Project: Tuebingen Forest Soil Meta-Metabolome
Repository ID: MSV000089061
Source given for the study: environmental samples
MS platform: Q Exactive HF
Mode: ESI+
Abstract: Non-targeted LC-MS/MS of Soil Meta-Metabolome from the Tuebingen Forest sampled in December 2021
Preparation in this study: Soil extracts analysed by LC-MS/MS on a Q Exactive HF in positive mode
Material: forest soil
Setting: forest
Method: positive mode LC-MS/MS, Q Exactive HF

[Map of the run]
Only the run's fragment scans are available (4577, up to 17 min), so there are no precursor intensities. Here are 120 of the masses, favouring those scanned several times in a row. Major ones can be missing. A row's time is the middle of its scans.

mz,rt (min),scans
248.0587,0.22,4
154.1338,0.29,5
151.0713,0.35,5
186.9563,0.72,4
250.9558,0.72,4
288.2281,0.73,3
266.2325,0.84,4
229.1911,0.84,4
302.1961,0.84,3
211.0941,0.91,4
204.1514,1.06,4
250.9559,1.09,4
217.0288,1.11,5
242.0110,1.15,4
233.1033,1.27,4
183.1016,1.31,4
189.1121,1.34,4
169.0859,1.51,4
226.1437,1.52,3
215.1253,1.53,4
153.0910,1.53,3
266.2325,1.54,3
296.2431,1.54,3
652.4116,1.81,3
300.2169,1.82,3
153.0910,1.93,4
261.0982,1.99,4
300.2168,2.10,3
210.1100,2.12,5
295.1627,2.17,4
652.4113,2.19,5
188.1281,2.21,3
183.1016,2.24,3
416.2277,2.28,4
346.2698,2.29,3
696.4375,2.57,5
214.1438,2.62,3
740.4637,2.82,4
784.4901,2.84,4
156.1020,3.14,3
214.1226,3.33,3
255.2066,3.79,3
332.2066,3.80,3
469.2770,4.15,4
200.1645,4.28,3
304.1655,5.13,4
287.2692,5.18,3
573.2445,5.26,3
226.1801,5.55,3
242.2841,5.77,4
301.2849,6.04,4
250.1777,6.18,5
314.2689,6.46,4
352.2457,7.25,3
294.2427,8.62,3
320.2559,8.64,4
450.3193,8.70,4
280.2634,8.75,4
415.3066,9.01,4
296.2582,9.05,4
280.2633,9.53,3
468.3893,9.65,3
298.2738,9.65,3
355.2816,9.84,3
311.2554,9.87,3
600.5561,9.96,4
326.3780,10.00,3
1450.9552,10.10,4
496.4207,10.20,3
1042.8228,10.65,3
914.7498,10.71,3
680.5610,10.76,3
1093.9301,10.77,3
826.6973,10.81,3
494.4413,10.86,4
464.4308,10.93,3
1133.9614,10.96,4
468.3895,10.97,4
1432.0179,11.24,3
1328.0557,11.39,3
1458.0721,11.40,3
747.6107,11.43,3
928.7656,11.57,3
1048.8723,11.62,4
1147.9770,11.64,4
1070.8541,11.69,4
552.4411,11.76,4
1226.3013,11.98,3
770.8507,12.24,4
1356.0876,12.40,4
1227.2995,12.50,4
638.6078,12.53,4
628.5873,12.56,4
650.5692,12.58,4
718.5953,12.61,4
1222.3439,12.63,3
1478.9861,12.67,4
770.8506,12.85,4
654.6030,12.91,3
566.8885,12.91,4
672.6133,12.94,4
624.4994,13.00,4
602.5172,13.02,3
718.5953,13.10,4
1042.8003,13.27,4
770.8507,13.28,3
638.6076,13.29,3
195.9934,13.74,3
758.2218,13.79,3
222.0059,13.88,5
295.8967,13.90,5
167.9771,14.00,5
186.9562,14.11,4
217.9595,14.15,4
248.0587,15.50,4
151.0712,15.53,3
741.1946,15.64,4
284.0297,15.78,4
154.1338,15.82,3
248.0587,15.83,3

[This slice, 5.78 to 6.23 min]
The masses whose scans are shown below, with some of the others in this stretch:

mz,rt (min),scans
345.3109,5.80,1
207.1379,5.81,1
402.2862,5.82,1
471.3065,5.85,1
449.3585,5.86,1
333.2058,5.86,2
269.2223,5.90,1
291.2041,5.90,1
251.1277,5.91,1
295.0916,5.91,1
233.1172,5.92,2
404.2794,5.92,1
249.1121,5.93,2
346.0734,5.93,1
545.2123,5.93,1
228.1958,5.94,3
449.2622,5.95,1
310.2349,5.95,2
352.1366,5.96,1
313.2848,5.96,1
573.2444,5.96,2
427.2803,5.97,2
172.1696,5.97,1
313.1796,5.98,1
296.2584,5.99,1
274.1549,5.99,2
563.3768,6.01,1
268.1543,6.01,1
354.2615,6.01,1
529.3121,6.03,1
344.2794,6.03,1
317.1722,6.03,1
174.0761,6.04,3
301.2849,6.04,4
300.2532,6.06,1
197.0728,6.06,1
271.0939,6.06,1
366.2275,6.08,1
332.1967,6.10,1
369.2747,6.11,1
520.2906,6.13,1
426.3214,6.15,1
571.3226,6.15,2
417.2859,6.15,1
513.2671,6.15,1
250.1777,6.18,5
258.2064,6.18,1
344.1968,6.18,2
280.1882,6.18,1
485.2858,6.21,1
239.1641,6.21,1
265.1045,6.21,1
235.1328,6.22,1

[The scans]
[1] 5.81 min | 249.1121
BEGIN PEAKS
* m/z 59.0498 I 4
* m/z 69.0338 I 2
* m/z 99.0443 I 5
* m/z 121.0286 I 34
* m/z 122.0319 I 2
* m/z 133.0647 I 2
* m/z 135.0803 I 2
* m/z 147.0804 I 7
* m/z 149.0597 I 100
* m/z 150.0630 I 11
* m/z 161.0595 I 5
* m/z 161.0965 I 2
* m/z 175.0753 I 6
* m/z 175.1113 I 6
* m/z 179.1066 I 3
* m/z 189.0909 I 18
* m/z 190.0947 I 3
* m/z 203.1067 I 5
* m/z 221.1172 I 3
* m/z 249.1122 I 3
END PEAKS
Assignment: Likely formula C14H16O4 ([M+H]+, ion C14H17O4+).
Peak assignments: 249.1122 precursor; 203.1067 C13H15O2+ (CH2O2 lost); 189.0909 C12H13O2+ (C2H4O2 lost); 175.0753 C11H11O2+ (C3H6O2 lost); 161.0595 C10H9O2+ (C4H8O2 lost); 149.0597 C9H9O2+; 147.0804 C10H11O+; 121.0286 C7H5O2+; 99.0443 C5H7O2+; 59.0498 C3H7O+

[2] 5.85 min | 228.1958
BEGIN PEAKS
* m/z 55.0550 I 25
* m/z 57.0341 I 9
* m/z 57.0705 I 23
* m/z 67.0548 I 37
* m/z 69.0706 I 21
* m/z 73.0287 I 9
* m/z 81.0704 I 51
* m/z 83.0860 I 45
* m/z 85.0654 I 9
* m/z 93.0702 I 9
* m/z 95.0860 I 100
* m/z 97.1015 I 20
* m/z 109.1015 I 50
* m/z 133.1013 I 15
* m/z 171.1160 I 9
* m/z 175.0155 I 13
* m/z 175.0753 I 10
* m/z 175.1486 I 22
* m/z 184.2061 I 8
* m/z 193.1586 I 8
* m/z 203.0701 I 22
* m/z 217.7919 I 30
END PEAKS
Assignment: Composition C13H26NO2+; not identified further.
Peak assignments: 193.1586 C13H21O+ (H2O + NH3 lost); 184.2061 C12H26N+ (CO2 lost); 175.1486 C13H19+ (2 H2O + NH3 lost); 133.1013 C10H13+; 109.1015 C8H13+; 97.1015 C7H13+; 95.0860 C7H11+; 93.0702 C7H9+; 85.0654 C5H9O+; 83.0860 C6H11+; 81.0704 C6H9+; 73.0287 C3H5O2+; 69.0706 C5H9+; 67.0548 C5H7+; 57.0705 C4H9+; 57.0341 C3H5O+; 55.0550 C4H7+

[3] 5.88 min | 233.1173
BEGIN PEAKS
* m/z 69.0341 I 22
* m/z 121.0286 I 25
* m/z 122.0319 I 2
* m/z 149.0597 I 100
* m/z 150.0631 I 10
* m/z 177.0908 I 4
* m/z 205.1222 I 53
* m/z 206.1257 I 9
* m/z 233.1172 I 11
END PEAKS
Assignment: Composition C14H17O3+; not identified further. Likely class: Organooxygen compounds.
Peak assignments: 233.1172 precursor; 205.1222 C13H17O2+ (CO lost); 177.0908 C11H13O2+ (C3H4O lost); 149.0597 C9H9O2+ (C5H8O lost); 121.0286 C7H5O2+; 69.0341 C4H5O+

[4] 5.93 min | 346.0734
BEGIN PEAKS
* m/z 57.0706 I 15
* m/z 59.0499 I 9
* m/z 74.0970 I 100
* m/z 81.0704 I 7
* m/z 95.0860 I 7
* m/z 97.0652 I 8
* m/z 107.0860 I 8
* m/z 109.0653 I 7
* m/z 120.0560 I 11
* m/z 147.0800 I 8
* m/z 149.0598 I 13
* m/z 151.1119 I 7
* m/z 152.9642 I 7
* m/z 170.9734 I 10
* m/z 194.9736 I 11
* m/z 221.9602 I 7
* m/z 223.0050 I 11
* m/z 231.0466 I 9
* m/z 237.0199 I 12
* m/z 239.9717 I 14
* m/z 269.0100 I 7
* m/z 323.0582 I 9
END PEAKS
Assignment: Fragments with one fitting formula: 120.0560 C6H6N3+, 109.0653 C7H9O+, 107.0860 C8H11+, 97.0652 C6H9O+, 95.0860 C7H11+, 81.0704 C6H9+, 74.0970 C4H12N+. Candidate ion formulas, none certain: C12H17ClN5O3S+, score 0.10. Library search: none.

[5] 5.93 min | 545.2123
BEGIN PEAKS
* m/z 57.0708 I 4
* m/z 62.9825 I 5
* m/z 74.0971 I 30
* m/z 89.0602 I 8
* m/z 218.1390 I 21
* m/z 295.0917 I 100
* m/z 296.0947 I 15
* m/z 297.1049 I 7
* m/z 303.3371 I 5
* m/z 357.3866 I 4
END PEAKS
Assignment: Fragments with one fitting formula: 89.0602 C4H9O2+, 74.0971 C4H12N+. No formula scored well. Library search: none.

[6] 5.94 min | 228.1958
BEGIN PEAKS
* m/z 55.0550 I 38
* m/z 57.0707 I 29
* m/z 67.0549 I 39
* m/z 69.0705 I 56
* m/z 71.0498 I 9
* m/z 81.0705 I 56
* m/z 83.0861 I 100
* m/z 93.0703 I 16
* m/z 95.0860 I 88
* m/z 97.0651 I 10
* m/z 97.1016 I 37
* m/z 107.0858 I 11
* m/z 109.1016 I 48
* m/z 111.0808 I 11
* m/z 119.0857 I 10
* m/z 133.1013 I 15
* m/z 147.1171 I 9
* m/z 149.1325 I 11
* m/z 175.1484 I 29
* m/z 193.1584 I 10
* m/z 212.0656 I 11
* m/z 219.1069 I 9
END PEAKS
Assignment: Composition C13H26NO2+; not identified further.
Peak assignments: 193.1584 C13H21O+ (H2O + NH3 lost); 175.1484 C13H19+ (2 H2O + NH3 lost); 149.1325 C11H17+; 147.1171 C11H15+; 133.1013 C10H13+; 119.0857 C9H11+; 111.0808 C7H11O+; 109.1016 C8H13+; 107.0858 C8H11+; 97.1016 C7H13+; 97.0651 C6H9O+; 95.0860 C7H11+; 93.0703 C7H9+; 83.0861 C6H11+; 81.0705 C6H9+; 71.0498 C4H7O+; 69.0705 C5H9+; 67.0549 C5H7+; 57.0707 C4H9+; 55.0550 C4H7+

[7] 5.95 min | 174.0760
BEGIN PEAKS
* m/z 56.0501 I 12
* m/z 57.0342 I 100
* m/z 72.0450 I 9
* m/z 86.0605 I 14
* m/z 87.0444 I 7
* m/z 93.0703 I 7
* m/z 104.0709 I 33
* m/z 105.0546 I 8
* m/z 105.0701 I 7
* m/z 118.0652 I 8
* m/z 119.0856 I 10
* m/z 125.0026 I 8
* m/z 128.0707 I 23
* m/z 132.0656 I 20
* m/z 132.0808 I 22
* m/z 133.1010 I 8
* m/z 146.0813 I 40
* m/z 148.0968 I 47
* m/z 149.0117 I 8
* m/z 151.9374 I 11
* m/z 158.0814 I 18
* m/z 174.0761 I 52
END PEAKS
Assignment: Composition C7H12NO4+; not identified further.
Peak assignments: 174.0761 precursor; 146.0813 C6H12NO3+ (CO lost); 132.0656 C5H10NO3+ (C2H2O lost); 128.0707 C6H10NO2+ (CH2O2 lost); 105.0546 C4H9O3+ (C3H3NO lost); 104.0709 C4H10NO2+ (C3H2O2 lost); 87.0444 C4H7O2+ (C3H5NO2 lost); 86.0605 C4H8NO+ (C3H4O3 lost); 72.0450 C3H6NO+; 57.0342 C3H5O+; 56.0501 C3H6N+

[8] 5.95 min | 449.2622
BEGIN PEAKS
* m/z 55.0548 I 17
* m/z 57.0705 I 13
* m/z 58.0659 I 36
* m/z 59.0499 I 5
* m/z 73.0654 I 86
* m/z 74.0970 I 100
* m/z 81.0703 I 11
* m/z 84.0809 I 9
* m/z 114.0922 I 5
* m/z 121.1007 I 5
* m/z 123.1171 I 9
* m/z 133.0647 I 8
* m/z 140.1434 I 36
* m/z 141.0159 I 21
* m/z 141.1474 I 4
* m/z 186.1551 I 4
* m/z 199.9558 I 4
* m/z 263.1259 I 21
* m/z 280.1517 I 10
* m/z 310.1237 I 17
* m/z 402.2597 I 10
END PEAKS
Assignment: Likely formula C22H38N2O6 ([M+Na]+, ion C22H38N2NaO6+). This ion alone may not settle the call.
Peak assignments: 263.1259 C13H20NaO4+; 141.0159 C4H6NaO4+; 140.1434 C9H18N+; 133.0647 C9H9O+; 123.1171 C9H15+; 121.1007 C9H13+; 114.0922 C6H12NO+; 84.0809 C5H10N+; 81.0703 C6H9+; 74.0970 C4H12N+; 73.0654 C4H9O+; 59.0499 C3H7O+; 58.0659 C3H8N+; 57.0705 C4H9+; 55.0548 C4H7+

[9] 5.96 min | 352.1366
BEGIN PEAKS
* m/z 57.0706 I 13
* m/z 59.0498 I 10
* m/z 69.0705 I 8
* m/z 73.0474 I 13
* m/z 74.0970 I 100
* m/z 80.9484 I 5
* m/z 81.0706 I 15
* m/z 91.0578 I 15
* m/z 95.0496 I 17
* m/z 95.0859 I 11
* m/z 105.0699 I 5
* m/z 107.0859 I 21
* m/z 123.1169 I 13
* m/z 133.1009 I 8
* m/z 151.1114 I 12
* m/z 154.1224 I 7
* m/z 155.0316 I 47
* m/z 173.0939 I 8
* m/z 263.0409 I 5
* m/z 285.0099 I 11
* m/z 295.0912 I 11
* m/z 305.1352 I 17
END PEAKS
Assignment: Fragments with one fitting formula: 123.1169 C9H15+, 107.0859 C8H11+, 95.0859 C7H11+, 95.0496 C6H7O+, 81.0706 C6H9+, 74.0970 C4H12N+, 69.0705 C5H9+, 59.0498 C3H7O+. Candidate ion formulas, none certain: C15H23NNaO7+, score 0.12. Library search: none.

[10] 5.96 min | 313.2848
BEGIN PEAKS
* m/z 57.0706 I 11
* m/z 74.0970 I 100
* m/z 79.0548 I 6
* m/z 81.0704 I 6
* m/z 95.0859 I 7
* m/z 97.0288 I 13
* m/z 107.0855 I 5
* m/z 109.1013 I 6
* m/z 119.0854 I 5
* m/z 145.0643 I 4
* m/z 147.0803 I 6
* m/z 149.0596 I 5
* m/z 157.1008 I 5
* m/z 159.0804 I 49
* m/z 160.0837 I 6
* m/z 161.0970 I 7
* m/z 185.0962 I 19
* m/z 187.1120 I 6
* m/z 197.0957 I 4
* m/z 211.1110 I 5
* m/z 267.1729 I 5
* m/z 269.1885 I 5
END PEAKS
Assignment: Tentative composition C18H37N2O2+. This ion alone may not settle the call.
Peak assignments: 161.0970 C11H13O+; 157.1008 C12H13+; 147.0803 C10H11O+; 119.0854 C9H11+; 109.1013 C8H13+; 107.0855 C8H11+; 97.0288 C5H5O2+; 95.0859 C7H11+; 81.0704 C6H9+; 79.0548 C6H7+; 74.0970 C4H12N+; 57.0706 C4H9+

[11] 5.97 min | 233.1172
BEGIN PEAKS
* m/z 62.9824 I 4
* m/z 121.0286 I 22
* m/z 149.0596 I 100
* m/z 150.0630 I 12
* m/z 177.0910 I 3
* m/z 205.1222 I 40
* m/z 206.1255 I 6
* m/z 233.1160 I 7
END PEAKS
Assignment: Composition C14H17O3+; not identified further. Likely class: Organooxygen compounds.
Peak assignments: 233.1160 precursor; 205.1222 C13H17O2+ (CO lost); 149.0596 C9H9O2+ (C5H8O lost); 121.0286 C7H5O2+

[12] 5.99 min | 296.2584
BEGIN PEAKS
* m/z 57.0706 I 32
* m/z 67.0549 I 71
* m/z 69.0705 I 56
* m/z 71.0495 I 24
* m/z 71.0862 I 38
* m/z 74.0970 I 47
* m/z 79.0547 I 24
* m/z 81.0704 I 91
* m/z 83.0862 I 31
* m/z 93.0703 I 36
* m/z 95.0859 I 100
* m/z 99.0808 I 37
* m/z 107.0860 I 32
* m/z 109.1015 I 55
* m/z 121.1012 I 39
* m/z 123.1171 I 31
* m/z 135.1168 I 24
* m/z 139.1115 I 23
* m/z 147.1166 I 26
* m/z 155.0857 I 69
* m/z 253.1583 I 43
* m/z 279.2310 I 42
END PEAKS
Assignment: Tentative composition C18H34NO2+.
Peak assignments: 147.1166 C11H15+; 139.1115 C9H15O+; 135.1168 C10H15+; 123.1171 C9H15+; 121.1012 C9H13+; 109.1015 C8H13+; 107.0860 C8H11+; 99.0808 C6H11O+; 95.0859 C7H11+; 93.0703 C7H9+; 83.0862 C6H11+; 81.0704 C6H9+; 79.0547 C6H7+; 71.0862 C5H11+; 71.0495 C4H7O+; 69.0705 C5H9+; 67.0549 C5H7+; 57.0706 C4H9+

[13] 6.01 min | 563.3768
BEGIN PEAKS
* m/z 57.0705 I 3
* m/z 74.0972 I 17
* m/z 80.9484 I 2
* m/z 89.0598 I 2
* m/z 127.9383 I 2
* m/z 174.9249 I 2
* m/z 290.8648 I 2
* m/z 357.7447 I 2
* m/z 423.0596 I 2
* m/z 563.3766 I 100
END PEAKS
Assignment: Tentative composition C27H56NaO10+. This ion alone may not settle the call.

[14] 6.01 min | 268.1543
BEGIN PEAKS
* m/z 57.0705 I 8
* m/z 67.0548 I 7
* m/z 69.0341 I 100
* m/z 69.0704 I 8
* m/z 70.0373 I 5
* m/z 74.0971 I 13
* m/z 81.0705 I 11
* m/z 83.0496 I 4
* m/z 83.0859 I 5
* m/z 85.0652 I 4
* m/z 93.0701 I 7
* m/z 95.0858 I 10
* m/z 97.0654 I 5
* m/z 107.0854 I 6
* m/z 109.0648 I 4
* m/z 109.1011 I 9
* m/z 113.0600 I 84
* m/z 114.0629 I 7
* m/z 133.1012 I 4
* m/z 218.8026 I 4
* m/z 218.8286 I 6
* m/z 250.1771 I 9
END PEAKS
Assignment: Likely formula C14H21NO4 ([M+H]+, ion C14H22NO4+).
Peak assignments: 133.1012 C10H13+; 113.0600 C6H9O2+; 109.1011 C8H13+; 109.0648 C7H9O+; 107.0854 C8H11+; 97.0654 C6H9O+; 95.0858 C7H11+; 93.0701 C7H9+; 85.0652 C5H9O+; 83.0859 C6H11+; 83.0496 C5H7O+; 81.0705 C6H9+; 74.0971 C4H12N+; 69.0704 C5H9+; 69.0341 C4H5O+; 67.0548 C5H7+; 57.0705 C4H9+

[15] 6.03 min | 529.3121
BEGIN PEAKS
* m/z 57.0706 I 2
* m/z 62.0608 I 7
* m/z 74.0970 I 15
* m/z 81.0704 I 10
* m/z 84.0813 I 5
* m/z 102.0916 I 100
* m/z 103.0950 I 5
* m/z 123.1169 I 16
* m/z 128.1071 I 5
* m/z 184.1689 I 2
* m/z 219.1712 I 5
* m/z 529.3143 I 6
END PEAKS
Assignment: Fragments with one fitting formula: 128.1071 C7H14NO+, 123.1169 C9H15+, 102.0916 C5H12NO+, 84.0813 C5H10N+, 81.0704 C6H9+, 74.0970 C4H12N+. Candidate ion formulas, none certain: C26H45N2O9+, score 0.28. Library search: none.

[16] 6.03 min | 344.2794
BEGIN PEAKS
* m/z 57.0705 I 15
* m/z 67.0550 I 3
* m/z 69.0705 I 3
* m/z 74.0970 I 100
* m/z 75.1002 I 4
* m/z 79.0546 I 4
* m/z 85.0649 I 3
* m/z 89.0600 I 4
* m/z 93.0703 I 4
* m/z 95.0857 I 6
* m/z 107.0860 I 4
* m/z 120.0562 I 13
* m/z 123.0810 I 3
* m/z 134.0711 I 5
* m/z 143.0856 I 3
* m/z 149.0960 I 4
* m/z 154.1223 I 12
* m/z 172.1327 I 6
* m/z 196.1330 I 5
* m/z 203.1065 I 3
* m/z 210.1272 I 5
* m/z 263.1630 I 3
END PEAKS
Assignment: Composition C19H38NO4+; not identified further.
Peak assignments: 154.1223 C9H16NO+; 95.0857 C7H11+; 74.0970 C4H12N+; 57.0705 C4H9+

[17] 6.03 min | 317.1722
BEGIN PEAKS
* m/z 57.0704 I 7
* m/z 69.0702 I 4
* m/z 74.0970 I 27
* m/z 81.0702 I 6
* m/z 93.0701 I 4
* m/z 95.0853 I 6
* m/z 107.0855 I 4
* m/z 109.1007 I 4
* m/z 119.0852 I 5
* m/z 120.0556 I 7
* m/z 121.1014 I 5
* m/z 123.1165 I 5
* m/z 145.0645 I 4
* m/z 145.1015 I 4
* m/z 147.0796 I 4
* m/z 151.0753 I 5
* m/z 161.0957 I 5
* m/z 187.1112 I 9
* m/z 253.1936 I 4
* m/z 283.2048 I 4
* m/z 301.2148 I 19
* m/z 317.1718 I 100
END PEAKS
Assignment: Fragments with one fitting formula: 145.1015 C11H13+, 121.1014 C9H13+, 120.0556 C6H6N3+, 107.0855 C8H11+, 93.0701 C7H9+, 81.0702 C6H9+, 74.0970 C4H12N+, 69.0702 C5H9+, 57.0704 C4H9+. No formula scored well. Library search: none.

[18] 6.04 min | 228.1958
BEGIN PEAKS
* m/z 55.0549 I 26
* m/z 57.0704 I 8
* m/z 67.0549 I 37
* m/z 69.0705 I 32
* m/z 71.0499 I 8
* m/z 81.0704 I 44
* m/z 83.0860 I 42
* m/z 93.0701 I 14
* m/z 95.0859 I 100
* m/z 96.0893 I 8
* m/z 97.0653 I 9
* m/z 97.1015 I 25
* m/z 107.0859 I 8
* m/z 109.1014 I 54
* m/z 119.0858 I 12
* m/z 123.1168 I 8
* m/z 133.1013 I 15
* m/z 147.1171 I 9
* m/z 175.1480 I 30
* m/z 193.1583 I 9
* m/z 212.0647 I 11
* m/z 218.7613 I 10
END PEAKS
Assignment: Composition C13H26NO2+; not identified further. Likely class: Fatty Acyls.
Peak assignments: 193.1583 C13H21O+ (H2O + NH3 lost); 175.1480 C13H19+ (2 H2O + NH3 lost); 147.1171 C11H15+; 133.1013 C10H13+; 123.1168 C9H15+; 119.0858 C9H11+; 109.1014 C8H13+; 107.0859 C8H11+; 97.1015 C7H13+; 97.0653 C6H9O+; 95.0859 C7H11+; 93.0701 C7H9+; 83.0860 C6H11+; 81.0704 C6H9+; 71.0499 C4H7O+; 69.0705 C5H9+; 67.0549 C5H7+; 57.0704 C4H9+; 55.0549 C4H7+

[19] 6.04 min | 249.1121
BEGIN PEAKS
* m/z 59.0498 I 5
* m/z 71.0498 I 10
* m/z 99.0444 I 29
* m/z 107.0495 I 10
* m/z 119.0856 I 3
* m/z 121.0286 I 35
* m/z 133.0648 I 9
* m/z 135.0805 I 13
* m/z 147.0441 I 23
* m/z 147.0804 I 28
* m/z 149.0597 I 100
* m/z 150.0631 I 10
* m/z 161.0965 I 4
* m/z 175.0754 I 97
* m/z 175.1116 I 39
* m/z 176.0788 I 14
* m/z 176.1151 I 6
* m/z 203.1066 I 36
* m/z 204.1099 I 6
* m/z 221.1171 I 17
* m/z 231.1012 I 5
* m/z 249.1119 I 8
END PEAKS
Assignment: Likely formula C14H16O4 ([M+H]+, ion C14H17O4+).
Peak assignments: 249.1119 precursor; 221.1171 C13H17O3+ (CO lost); 203.1066 C13H15O2+ (CH2O2 lost); 175.1116 C12H15O+ (C2H2O3 lost); 175.0754 C11H11O2+ (C3H6O2 lost); 149.0597 C9H9O2+; 147.0804 C10H11O+; 147.0441 C9H7O2+; 135.0805 C9H11O+; 133.0648 C9H9O+; 121.0286 C7H5O2+; 107.0495 C7H7O+; 99.0444 C5H7O2+; 71.0498 C4H7O+; 59.0498 C3H7O+

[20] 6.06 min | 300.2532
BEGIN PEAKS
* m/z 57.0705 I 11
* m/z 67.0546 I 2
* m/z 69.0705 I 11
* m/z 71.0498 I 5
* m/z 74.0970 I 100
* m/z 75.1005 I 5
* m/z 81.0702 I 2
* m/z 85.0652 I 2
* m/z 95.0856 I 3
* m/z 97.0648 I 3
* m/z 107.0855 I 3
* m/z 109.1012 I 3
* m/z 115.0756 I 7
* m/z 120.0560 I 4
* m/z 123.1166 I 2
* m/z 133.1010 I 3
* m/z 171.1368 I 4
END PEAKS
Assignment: Composition C17H34NO3+; not identified further.
Peak assignments: 115.0756 C6H11O2+; 74.0970 C4H12N+; 71.0498 C4H7O+; 69.0705 C5H9+; 57.0705 C4H9+

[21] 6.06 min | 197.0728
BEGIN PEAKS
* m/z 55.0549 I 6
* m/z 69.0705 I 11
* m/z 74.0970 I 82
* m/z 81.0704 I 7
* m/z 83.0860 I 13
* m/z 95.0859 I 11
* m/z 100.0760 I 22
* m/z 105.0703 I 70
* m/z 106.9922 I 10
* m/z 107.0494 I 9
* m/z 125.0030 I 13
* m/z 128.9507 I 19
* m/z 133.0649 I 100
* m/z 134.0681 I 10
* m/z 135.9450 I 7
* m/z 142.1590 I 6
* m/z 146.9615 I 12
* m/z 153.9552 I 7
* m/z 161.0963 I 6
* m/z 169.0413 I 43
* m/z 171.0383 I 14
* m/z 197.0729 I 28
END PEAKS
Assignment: Tentative composition C11H14ClO+.
Peak assignments: 197.0729 precursor; 169.0413 C9H10ClO+ (C2H4 lost); 161.0963 C11H13O+ (HCl lost); 133.0649 C9H9O+ (C2H5Cl lost); 107.0494 C7H7O+ (C4H7Cl lost); 105.0703 C8H9+ (C3H5ClO lost); 95.0859 C7H11+; 83.0860 C6H11+; 81.0704 C6H9+; 69.0705 C5H9+; 55.0549 C4H7+

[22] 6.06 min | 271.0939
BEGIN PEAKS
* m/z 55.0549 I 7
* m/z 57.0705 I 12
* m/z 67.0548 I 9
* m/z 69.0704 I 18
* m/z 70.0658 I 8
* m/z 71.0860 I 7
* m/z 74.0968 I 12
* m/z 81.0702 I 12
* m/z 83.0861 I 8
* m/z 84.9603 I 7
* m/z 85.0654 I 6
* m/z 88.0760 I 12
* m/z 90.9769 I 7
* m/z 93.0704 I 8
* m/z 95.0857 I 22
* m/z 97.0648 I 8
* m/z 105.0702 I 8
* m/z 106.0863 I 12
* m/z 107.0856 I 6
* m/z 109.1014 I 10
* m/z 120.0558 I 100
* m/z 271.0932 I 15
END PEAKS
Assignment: Likely formula C14H16O4 ([M+Na]+, ion C14H16NaO4+). This ion alone may not settle the call.
Peak assignments: 271.0932 precursor; 109.1014 C8H13+; 107.0856 C8H11+; 105.0702 C8H9+; 97.0648 C6H9O+; 95.0857 C7H11+; 93.0704 C7H9+; 85.0654 C5H9O+; 83.0861 C6H11+; 81.0702 C6H9+; 71.0860 C5H11+; 69.0704 C5H9+; 67.0548 C5H7+; 57.0705 C4H9+; 55.0549 C4H7+

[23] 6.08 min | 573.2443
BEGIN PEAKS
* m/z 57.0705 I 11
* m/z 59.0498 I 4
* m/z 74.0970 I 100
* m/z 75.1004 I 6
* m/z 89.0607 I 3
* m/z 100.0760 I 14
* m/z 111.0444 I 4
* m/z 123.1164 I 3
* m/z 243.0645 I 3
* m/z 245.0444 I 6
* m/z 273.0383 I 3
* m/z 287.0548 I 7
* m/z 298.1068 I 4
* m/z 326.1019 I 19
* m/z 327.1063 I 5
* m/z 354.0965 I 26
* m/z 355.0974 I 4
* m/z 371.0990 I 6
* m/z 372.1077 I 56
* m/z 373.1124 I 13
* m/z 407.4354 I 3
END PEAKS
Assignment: Fragments with one fitting formula: 100.0760 C5H10NO+, 74.0970 C4H12N+, 57.0705 C4H9+. No formula scored well. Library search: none.

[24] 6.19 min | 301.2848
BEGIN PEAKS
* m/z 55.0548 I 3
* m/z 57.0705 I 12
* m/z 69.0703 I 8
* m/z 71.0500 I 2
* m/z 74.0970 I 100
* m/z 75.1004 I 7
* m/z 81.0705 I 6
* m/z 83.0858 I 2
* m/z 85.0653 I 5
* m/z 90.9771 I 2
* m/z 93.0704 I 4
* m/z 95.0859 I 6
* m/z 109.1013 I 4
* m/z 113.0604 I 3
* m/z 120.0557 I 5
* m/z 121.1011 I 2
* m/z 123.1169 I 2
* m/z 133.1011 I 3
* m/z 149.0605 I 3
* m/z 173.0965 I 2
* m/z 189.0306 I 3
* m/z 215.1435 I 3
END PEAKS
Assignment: Tentative composition C17H37N2O2+. A better scan would help confirm this.
Peak assignments: 95.0859 C7H11+; 93.0704 C7H9+; 85.0653 C5H9O+; 81.0705 C6H9+; 74.0970 C4H12N+; 69.0703 C5H9+; 57.0705 C4H9+

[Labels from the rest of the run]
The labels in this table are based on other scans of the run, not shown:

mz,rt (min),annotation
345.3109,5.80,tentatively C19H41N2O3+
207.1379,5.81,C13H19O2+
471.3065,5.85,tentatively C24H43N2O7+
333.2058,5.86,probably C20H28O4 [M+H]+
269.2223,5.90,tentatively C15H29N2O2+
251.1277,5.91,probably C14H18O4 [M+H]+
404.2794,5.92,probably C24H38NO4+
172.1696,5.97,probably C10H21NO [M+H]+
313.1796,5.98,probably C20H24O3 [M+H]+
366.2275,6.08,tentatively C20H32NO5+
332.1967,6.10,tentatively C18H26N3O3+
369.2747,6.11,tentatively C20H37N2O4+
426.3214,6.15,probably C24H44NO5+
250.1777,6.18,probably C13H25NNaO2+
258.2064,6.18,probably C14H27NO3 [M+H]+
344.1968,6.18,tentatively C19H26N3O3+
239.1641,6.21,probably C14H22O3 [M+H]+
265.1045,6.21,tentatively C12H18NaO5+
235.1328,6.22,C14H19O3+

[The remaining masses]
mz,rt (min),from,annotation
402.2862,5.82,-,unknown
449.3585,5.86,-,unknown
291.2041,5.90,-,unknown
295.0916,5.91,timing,probably [M+2Na-H]+ of the molecule that gives 251.1277 (C14H18O4)
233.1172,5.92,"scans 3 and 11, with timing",probably [M+H-H2O]+ of the molecule that gives 251.1277 (C14H18O4)
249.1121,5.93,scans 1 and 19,probably C14H16O4 [M+H]+
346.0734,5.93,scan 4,unknown
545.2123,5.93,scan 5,unknown
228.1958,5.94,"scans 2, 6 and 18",C13H26NO2+
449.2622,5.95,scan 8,probably C22H38N2O6 [M+Na]+
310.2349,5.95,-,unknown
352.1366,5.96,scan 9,unknown
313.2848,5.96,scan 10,tentatively C18H37N2O2+
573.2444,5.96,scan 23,unknown
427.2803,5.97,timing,probably [M+H]+ of the molecule that gives 449.2622 (C22H38N2O6)
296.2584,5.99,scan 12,tentatively C18H34NO2+
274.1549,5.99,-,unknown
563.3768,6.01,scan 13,tentatively C27H56NaO10+
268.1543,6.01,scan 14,probably C14H21NO4 [M+H]+
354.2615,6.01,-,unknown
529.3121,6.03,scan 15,unknown
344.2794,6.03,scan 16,C19H38NO4+
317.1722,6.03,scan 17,unknown
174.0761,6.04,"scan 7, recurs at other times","C7H12NO4+ (perhaps background, or a peak's tail)"
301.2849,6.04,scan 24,tentatively C17H37N2O2+
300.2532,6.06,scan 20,C17H34NO3+
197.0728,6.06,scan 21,tentatively C11H14ClO+
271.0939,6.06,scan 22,probably C14H16O4 [M+Na]+
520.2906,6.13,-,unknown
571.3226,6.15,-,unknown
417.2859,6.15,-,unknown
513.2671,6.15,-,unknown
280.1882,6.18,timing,probably [M+Na]+ of the molecule that gives 258.2064 (C14H27NO3)
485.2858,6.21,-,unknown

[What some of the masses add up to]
- At 5.91 min, 3 masses probably come from one molecule, C14H18O4: 251.1277 [M+H]+, 233.1172 [M+H-H2O]+ and 295.0916 [M+2Na-H]+.
- At 5.95 min, 2 masses probably come from one molecule, C22H38N2O6: 449.2622 [M+Na]+ and 427.2803 [M+H]+.
- At 6.18 min, 2 masses probably come from one molecule, C14H27NO3: 258.2064 [M+H]+ and 280.1882 [M+Na]+.